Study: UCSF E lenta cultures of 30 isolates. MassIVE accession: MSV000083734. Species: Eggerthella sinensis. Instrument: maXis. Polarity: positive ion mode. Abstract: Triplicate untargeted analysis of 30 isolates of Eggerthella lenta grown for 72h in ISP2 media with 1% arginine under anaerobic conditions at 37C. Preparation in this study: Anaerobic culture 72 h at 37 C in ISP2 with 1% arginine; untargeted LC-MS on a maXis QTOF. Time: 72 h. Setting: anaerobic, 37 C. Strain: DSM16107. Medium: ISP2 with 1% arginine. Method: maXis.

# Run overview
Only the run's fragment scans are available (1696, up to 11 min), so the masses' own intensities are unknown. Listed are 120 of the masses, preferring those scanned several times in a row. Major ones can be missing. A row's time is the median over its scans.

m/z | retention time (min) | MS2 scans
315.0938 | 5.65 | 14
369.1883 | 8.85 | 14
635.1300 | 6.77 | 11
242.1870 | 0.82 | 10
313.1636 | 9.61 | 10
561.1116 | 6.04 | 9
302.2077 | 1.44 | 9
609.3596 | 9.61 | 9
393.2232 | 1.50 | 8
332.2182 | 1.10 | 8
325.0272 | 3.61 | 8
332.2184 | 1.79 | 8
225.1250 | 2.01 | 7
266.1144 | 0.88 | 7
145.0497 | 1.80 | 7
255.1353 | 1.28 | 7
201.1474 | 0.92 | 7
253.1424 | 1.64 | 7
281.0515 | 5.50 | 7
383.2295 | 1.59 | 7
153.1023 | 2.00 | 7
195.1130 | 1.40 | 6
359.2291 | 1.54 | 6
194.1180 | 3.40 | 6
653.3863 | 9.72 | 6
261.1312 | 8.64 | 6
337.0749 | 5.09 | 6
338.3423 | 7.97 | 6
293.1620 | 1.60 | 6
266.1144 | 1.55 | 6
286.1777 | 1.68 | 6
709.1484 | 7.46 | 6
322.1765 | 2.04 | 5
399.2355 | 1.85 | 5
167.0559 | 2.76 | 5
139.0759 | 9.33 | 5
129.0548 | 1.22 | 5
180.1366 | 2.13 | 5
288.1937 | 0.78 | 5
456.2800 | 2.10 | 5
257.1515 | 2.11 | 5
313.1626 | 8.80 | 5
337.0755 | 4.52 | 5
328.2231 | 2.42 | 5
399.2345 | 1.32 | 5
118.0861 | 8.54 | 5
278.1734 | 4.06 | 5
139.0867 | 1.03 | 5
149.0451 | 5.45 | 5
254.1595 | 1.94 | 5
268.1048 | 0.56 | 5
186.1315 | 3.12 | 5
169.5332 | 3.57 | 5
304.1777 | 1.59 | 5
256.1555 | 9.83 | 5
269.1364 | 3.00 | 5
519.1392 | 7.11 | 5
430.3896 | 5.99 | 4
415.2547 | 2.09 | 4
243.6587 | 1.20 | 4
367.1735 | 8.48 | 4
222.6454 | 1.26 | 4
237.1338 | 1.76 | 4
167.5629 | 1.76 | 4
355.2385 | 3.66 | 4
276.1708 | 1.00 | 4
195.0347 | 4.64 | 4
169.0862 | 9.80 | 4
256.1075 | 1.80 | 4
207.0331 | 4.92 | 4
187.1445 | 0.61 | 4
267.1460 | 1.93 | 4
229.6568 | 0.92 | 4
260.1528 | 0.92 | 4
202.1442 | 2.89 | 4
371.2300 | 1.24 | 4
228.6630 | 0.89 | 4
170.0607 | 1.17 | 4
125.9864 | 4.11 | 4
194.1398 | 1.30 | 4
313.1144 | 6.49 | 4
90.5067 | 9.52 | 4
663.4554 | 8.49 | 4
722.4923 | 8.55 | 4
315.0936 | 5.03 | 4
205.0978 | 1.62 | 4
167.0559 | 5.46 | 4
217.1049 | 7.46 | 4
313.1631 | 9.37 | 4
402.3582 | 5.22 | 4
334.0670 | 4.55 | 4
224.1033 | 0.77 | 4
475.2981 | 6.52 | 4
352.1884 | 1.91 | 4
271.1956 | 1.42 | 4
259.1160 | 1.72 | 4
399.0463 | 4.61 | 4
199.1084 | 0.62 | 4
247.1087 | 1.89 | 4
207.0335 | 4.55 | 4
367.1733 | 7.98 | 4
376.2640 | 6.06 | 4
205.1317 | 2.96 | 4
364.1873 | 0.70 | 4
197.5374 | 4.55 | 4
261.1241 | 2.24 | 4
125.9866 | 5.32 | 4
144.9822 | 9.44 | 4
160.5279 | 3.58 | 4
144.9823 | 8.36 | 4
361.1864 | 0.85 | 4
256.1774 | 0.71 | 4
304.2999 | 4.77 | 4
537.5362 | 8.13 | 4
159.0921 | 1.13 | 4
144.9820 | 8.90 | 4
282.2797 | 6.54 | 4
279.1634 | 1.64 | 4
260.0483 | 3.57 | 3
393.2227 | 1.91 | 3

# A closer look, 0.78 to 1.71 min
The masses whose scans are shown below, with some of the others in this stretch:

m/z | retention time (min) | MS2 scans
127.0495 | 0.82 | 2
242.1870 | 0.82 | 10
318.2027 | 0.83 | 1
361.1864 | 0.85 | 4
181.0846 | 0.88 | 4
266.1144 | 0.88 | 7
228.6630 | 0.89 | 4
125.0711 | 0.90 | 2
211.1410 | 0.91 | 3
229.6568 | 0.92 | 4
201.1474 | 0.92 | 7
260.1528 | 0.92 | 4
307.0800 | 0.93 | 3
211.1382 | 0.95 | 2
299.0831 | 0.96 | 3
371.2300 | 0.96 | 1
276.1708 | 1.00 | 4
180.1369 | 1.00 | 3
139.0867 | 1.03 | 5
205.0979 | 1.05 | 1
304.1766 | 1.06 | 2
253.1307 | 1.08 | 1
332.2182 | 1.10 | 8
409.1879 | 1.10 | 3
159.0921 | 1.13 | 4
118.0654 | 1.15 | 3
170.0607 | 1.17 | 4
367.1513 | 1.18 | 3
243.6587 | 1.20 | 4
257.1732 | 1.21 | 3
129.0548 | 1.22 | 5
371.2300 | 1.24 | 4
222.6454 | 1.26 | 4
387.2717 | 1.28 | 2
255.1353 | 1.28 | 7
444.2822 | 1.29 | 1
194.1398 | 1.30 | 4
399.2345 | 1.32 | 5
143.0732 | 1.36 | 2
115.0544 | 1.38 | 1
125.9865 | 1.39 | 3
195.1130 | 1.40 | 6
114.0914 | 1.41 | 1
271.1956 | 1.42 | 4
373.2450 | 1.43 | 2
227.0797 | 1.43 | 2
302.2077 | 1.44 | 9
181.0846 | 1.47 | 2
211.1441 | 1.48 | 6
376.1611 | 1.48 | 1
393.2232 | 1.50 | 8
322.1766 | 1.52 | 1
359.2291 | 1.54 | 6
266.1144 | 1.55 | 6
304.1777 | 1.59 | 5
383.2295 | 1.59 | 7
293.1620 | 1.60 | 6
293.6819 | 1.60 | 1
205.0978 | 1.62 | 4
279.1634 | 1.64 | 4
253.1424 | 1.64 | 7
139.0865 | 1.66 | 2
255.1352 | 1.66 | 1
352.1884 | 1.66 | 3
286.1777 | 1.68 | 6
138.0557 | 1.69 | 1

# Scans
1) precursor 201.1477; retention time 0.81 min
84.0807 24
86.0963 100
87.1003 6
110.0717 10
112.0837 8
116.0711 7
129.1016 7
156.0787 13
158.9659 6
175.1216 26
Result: Not annotated.

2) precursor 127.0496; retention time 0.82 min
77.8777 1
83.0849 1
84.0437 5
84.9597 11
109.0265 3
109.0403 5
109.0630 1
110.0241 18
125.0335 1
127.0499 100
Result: C5H7N2O2+; most likely C5H6N2O2 as [M+H]+. No structure assigned. A better scan would help confirm this.
Candidates for C5H6N2O2 [M+H]+, with the chance of each:
- Thymine, Cc1cnc(O)nc1O: 0.31
- not listed: 0.69
Fragment ions:
- 127.0499 precursor
- 110.0241 C5H4NO2+
- 109.0403 C5H5N2O+
- 84.0437 C4H6NO+

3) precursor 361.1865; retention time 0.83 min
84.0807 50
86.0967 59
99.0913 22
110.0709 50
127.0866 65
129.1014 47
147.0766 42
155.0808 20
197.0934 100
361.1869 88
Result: Fragments with one fitting formula: 147.0766 C5H11N2O3+, 110.0709 C5H8N3+, 99.0913 C5H11N2+, 86.0967 C5H12N+, 84.0807 C5H10N+. Commonly read as 110.0709 (histidine immonium), 86.0967 (leucine or isoleucine immonium), 84.0807 (lysine or pipecolate immonium), though other structures fit.

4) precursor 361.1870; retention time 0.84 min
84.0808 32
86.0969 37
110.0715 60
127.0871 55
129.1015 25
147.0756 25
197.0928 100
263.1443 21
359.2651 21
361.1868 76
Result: Fragments with one fitting formula: 127.0871 C6H11N2O+, 86.0969 C5H12N+, 84.0808 C5H10N+. Commonly read as 86.0969 (leucine or isoleucine immonium), 84.0808 (lysine or pipecolate immonium), though other structures fit. Ranked ion formulas (unconfirmed): C18H25N4O4+, score 0.12.

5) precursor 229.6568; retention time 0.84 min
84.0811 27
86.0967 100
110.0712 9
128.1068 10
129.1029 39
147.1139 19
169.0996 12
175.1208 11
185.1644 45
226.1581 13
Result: Unassigned.

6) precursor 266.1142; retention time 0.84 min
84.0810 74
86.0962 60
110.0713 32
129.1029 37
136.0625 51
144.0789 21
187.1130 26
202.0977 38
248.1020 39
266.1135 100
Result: C12H16N3O4+; most likely C12H15N3O4 as [M+H]+. No structure assigned. A better scan would help confirm this.
Fragment ions:
- 266.1135 precursor
- 248.1020 C12H14N3O3+
- 202.0977 C11H12N3O+
- 136.0625 C7H8N2O+•
- 129.1029 C6H13N2O+
- 110.0713 C5H8N3+
- 86.0962 C5H12N+
- 84.0810 C5H10N+

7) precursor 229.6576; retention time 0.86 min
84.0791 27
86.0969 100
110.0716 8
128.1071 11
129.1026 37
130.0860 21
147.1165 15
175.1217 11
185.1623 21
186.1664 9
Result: No confident match or formula.

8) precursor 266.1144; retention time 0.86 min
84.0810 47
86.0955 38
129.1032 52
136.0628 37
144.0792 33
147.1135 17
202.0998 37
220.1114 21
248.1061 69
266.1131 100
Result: Ion formula probably C12H16N3O4+.

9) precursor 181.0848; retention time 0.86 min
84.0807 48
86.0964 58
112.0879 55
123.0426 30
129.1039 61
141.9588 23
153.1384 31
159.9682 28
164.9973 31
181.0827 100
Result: Not annotated.

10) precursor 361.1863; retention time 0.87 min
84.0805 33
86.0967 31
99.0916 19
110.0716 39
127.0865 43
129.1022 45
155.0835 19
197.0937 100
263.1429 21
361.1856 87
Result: Fragments with one fitting formula: 99.0916 C5H11N2+, 86.0967 C5H12N+, 84.0805 C5H10N+. Commonly read as 86.0967 (leucine or isoleucine immonium), 84.0805 (lysine or pipecolate immonium), though other structures fit.

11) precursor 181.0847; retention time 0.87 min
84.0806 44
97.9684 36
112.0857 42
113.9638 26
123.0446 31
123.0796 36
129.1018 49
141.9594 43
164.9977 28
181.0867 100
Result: Fragments with one fitting formula: 123.0446 C7H7O2+.

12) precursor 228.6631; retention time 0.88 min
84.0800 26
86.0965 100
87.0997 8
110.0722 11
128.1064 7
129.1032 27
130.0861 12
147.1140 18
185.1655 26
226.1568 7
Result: Not annotated.

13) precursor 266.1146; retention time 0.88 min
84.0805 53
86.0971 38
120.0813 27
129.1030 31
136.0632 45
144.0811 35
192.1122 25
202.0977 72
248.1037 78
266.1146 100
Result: C12H16N3O4+; most likely C12H15N3O4 as [M+H]+. No structure assigned. A better scan would help confirm this.
Fragment ions:
- 266.1146 precursor
- 248.1037 C12H14N3O3+
- 202.0977 C11H12N3O+
- 144.0811 C10H10N+
- 136.0632 C7H8N2O+•
- 129.1030 C6H13N2O+
- 120.0813 C8H10N+
- 86.0971 C5H12N+
- 84.0805 C5H10N+

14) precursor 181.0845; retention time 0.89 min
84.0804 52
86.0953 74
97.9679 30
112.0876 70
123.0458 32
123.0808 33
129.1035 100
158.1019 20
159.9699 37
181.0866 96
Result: No confident match or formula.

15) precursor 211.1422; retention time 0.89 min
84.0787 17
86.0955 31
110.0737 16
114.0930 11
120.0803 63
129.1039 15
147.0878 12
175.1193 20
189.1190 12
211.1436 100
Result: Fragments with one fitting formula: 120.0803 C8H10N+. Commonly read as 120.0803 (phenylalanine immonium), though other structures fit.

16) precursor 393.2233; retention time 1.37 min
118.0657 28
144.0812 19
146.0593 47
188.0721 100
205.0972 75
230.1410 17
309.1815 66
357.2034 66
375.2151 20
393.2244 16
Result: Ion formula probably C17H33N2O8+. A better scan would help confirm this.
Fragment ions:
- 393.2244 precursor
- 375.2151 C17H31N2O7+
- 357.2034 C17H29N2O6+
- 309.1815 C16H25N2O4+
- 230.1410 C14H18N2O+•
- 205.0972 C11H13N2O2+
- 188.0721 C11H10NO2+
- 144.0812 C10H10N+
- 118.0657 C8H8N+

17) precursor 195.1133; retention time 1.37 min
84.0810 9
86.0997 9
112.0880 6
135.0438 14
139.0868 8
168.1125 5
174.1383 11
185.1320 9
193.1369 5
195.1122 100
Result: C10H15N2O2+; most likely C10H14N2O2 as [M+H]+. No structure assigned.

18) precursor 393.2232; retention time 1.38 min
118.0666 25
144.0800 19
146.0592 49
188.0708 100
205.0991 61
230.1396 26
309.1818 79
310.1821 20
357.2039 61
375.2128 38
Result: Ion formula probably C17H33N2O8+. A better scan would help confirm this.
Fragment ions:
- 375.2128 C17H31N2O7+
- 357.2039 C17H29N2O6+
- 309.1818 C16H25N2O4+
- 230.1396 C11H20NO4+
- 188.0708 C11H10NO2+

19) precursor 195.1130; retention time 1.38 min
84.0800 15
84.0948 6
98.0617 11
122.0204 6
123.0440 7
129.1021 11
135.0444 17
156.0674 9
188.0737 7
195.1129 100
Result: Ion formula probably C10H15N2O2+.

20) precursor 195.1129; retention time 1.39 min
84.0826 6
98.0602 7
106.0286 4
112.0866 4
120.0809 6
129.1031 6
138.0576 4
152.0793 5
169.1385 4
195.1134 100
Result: Ion formula probably C10H15N2O2+.

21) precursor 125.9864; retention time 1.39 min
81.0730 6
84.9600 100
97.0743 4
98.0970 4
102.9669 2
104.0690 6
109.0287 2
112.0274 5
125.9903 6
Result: Probably not a sample metabolite as such: calcium adduct ion, CaC3H4NO2+.

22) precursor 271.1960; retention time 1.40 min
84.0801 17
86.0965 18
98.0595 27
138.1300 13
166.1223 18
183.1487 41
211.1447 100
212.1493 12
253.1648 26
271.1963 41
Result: Ion formula probably C12H24N5O2+. The selected precursor is its M+1 isotope peak.

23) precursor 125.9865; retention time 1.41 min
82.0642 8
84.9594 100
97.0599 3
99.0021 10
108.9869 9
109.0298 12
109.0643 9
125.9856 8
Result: Likely inorganic or metal-containing ion.

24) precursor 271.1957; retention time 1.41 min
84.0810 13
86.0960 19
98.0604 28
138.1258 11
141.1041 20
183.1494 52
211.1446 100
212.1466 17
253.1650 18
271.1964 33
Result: Ion formula probably C12H24N5O2+. The selected precursor is its M+1 isotope peak.

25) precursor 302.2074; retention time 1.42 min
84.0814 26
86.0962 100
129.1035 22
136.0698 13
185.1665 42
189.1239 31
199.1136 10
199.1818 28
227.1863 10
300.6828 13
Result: C14H28N3O4+; most likely C14H27N3O4 as [M+H]+. No structure assigned.
Candidates for C14H27N3O4 [M+H]+, with the chance of each:
- Leu-Ile-Gly, CCC(C)C(NC(=O)C(N)CC(C)C)C(=O)NCC(=O)O: 0.09
- Ile-Gly-Ile, CCC(C)C(N)C(=O)NCC(=O)NC(C(=O)O)C(C)CC: 0.08
- Leu-Val-Ala, CC(C)CC(N)C(=O)NC(C(=O)NC(C)C(=O)O)C(C)C: 0.08
- Ile-Val-Ala, CCC(C)C(N)C(=O)NC(C(=O)NC(C)C(=O)O)C(C)C: 0.05
- not listed: 0.70
Fragment ions:
- 199.1818 C11H23N2O+
- 189.1239 C8H17N2O3+
- 86.0962 C5H12N+
- 84.0814 C5H10N+

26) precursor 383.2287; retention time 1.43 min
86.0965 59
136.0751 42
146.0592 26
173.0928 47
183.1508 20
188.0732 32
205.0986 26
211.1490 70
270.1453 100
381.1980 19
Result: Ion formula probably C18H31N4O5+. A better scan would help confirm this.
Fragment ions:
- 270.1453 C12H20N3O4+
- 211.1490 C16H19+
- 205.0986 C11H13N2O2+
- 173.0928 C7H13N2O3+
- 146.0592 C7H6N4+•
- 136.0751 C8H10NO+
- 86.0965 C5H12N+

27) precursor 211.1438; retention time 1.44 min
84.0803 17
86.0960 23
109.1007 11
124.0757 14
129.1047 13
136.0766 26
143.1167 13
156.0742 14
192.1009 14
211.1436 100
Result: Ion formula probably C11H19N2O2+.

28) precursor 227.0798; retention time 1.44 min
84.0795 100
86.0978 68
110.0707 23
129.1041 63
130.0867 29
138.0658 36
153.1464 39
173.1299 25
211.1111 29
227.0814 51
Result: Fragments with one fitting formula: 130.0867 C6H12NO2+, 110.0707 C5H8N3+. Commonly read as 110.0707 (histidine immonium), though other structures fit.

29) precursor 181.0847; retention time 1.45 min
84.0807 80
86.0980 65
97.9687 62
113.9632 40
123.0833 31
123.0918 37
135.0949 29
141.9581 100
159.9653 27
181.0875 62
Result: Likely inorganic or metal-containing ion. A better scan would help confirm this.

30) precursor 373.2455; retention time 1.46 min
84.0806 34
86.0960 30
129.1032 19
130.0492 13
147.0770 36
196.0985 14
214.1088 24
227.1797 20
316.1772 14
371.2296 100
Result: C17H33N4O5+; most likely C17H32N4O5 as [M+H]+. No structure assigned.

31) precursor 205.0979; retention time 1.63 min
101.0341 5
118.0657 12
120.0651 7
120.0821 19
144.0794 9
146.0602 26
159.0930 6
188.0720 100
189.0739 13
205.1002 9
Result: Likely Tryptophan, NC(Cc1c[nH]c2ccccc12)C(=O)O (C11H12N2O2, [M+H]+). Class: Indoles and derivatives.
Candidates for C11H12N2O2 [M+H]+, with the chance of each:
- Tryptophan, NC(Cc1c[nH]c2ccccc12)C(=O)O: 0.85
- not listed: 0.15
Fragment ions:
- 188.0720 C11H10NO2+
- 159.0930 C10H11N2+ tryptophan immonium
- 146.0602 C9H8NO+
- 118.0657 C8H8N+ (*c1c[nH]c2ccccc12)
- 101.0341 C3H5N2O2+

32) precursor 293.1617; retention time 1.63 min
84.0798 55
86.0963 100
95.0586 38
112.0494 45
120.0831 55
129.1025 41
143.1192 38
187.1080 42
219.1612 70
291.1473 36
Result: Losses from the precursor: C2H2O3 to 219.1612. Fragments with one fitting formula: 86.0963 C5H12N+. Commonly read as 86.0963 (leucine or isoleucine immonium), though other structures fit.

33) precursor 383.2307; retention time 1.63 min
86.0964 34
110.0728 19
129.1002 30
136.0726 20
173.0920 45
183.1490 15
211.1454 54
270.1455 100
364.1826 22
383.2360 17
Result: Ion formula probably C18H31N4O5+.
Candidates for C18H30N4O5 [M+H]+, with the chance of each:
- CCC(C)C(N)C(=O)N1CCCC1C(=O)NCC(=O)N1CCCC1C(=O)O (in silico): 0.04
- CC(C)CC(N)C(=O)N1CCCC1C(=O)NCC(=O)N1CCCC1C(=O)O (in silico): 0.03
- CCC(C)C(N)C(=O)N1CCCC1C(=O)N1CCCC1C(=O)NCC(=O)O (in silico): 0.03
- not listed: 0.90
Fragment ions:
- 270.1455 C12H20N3O4+
- 211.1454 C11H19N2O2+
- 183.1490 C10H19N2O+
- 173.0920 C7H13N2O3+
- 136.0726 C3H10N3O3+
- 86.0964 C5H12N+

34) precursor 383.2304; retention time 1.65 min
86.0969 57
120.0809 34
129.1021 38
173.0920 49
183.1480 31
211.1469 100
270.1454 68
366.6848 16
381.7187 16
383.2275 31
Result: Ion formula probably C18H31N4O5+. A better scan would help confirm this.
Fragment ions:
- 383.2275 precursor
- 270.1454 C12H20N3O4+
- 173.0920 C7H13N2O3+
- 129.1021 C6H13N2O+
- 120.0809 C8H10N+
- 86.0969 C5H12N+

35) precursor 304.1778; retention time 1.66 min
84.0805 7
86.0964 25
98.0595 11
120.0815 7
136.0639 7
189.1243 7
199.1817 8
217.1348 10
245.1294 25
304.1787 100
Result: C15H22N5O2+; most likely C15H21N5O2 as [M+H]+. No structure assigned.
Candidates for C15H21N5O2 [M+H]+, with the chance of each:
- N=C(N)NCCCC1NC(=O)C(Cc2ccccc2)NC1=O: 0.41
- not listed: 0.59
Fragment ions:
- 304.1787 precursor
- 245.1294 C14H17N2O2+
- 217.1348 C13H17N2O+
- 136.0639 C7H8N2O+•
- 120.0815 C8H10N+
- 98.0595 C5H8NO+
- 86.0964 C5H12N+
- 84.0805 C5H10N+

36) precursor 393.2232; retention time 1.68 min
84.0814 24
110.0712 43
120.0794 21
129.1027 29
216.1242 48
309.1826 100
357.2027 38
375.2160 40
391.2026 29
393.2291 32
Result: Ion formula probably C17H33N2O8+. A better scan would help confirm this.
Fragment ions:
- 357.2027 C17H29N2O6+
- 309.1826 C16H25N2O4+
- 216.1242 C10H18NO4+
- 129.1027 C6H13N2O+
- 84.0814 C5H10N+

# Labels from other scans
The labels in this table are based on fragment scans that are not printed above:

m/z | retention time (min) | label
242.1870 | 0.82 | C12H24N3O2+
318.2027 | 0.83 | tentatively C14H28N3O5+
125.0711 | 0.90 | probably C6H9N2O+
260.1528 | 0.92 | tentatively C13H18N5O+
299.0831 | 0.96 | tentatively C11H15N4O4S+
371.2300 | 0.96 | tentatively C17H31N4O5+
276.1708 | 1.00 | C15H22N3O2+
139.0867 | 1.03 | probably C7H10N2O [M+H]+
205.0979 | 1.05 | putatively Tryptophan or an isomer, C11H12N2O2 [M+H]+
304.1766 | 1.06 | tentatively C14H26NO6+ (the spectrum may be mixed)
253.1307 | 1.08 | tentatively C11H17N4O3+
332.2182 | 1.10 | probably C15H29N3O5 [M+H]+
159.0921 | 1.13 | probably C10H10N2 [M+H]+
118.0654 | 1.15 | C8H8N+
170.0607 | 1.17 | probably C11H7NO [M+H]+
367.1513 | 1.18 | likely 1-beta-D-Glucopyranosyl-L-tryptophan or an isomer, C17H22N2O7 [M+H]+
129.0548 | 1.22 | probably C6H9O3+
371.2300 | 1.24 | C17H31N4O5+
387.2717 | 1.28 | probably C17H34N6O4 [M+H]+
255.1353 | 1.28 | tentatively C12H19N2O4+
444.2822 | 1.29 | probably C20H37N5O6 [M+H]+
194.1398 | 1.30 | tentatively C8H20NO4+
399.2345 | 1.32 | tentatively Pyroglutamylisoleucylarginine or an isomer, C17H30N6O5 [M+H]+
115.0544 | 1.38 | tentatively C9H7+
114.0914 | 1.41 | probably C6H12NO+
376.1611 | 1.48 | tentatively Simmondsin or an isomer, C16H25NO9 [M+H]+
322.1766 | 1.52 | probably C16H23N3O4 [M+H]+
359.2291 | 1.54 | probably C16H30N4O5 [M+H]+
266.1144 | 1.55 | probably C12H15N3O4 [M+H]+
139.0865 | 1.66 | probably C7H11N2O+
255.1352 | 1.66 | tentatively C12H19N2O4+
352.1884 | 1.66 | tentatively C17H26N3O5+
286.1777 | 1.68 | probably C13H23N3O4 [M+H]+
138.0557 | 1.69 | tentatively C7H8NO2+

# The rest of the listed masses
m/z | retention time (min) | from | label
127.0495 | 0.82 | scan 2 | probably C5H6N2O2 [M+H]+
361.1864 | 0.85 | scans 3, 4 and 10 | unknown
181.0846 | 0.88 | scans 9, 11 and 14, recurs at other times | unknown (perhaps background, or a peak's tail)
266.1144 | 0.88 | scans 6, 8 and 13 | probably C12H15N3O4 [M+H]+
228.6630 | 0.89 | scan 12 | unknown
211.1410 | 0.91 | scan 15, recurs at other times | unknown (perhaps background, or a peak's tail)
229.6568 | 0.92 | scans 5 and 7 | unknown
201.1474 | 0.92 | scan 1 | unknown
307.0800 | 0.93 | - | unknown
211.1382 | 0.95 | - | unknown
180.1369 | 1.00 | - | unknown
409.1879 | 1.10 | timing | probably [2M+H]+ of the molecule that gives 205.0979 (putatively Tryptophan or an isomer)
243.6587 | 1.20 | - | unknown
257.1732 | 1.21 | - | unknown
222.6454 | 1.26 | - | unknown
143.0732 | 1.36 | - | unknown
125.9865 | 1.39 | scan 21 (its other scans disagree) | probably a calcium adduct ion
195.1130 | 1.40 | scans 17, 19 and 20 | probably C10H14N2O2 [M+H]+
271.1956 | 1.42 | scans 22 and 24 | perhaps an isotope peak of C12H24N5O2+
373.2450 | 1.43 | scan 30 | probably C17H32N4O5 [M+H]+
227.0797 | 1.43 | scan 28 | unknown
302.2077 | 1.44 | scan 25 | probably C14H27N3O4 [M+H]+
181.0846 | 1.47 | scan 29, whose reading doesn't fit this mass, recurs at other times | unknown (perhaps background, or a peak's tail)
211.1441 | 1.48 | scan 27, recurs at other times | tentatively C11H19N2O2+ (perhaps background, or a peak's tail)
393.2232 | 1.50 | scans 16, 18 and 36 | tentatively C17H33N2O8+
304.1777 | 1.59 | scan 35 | probably C15H21N5O2 [M+H]+
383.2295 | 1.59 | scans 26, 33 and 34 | tentatively C18H31N4O5+
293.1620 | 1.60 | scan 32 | unknown
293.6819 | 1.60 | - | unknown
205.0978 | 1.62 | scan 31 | likely Tryptophan, C11H12N2O2 [M+H]+
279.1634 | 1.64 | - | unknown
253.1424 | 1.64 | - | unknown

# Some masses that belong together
- At 1.05 min, 2 masses probably come from one molecule, putatively Tryptophan or an isomer (C11H12N2O2): 205.0979 [M+H]+ and 409.1879 [2M+H]+.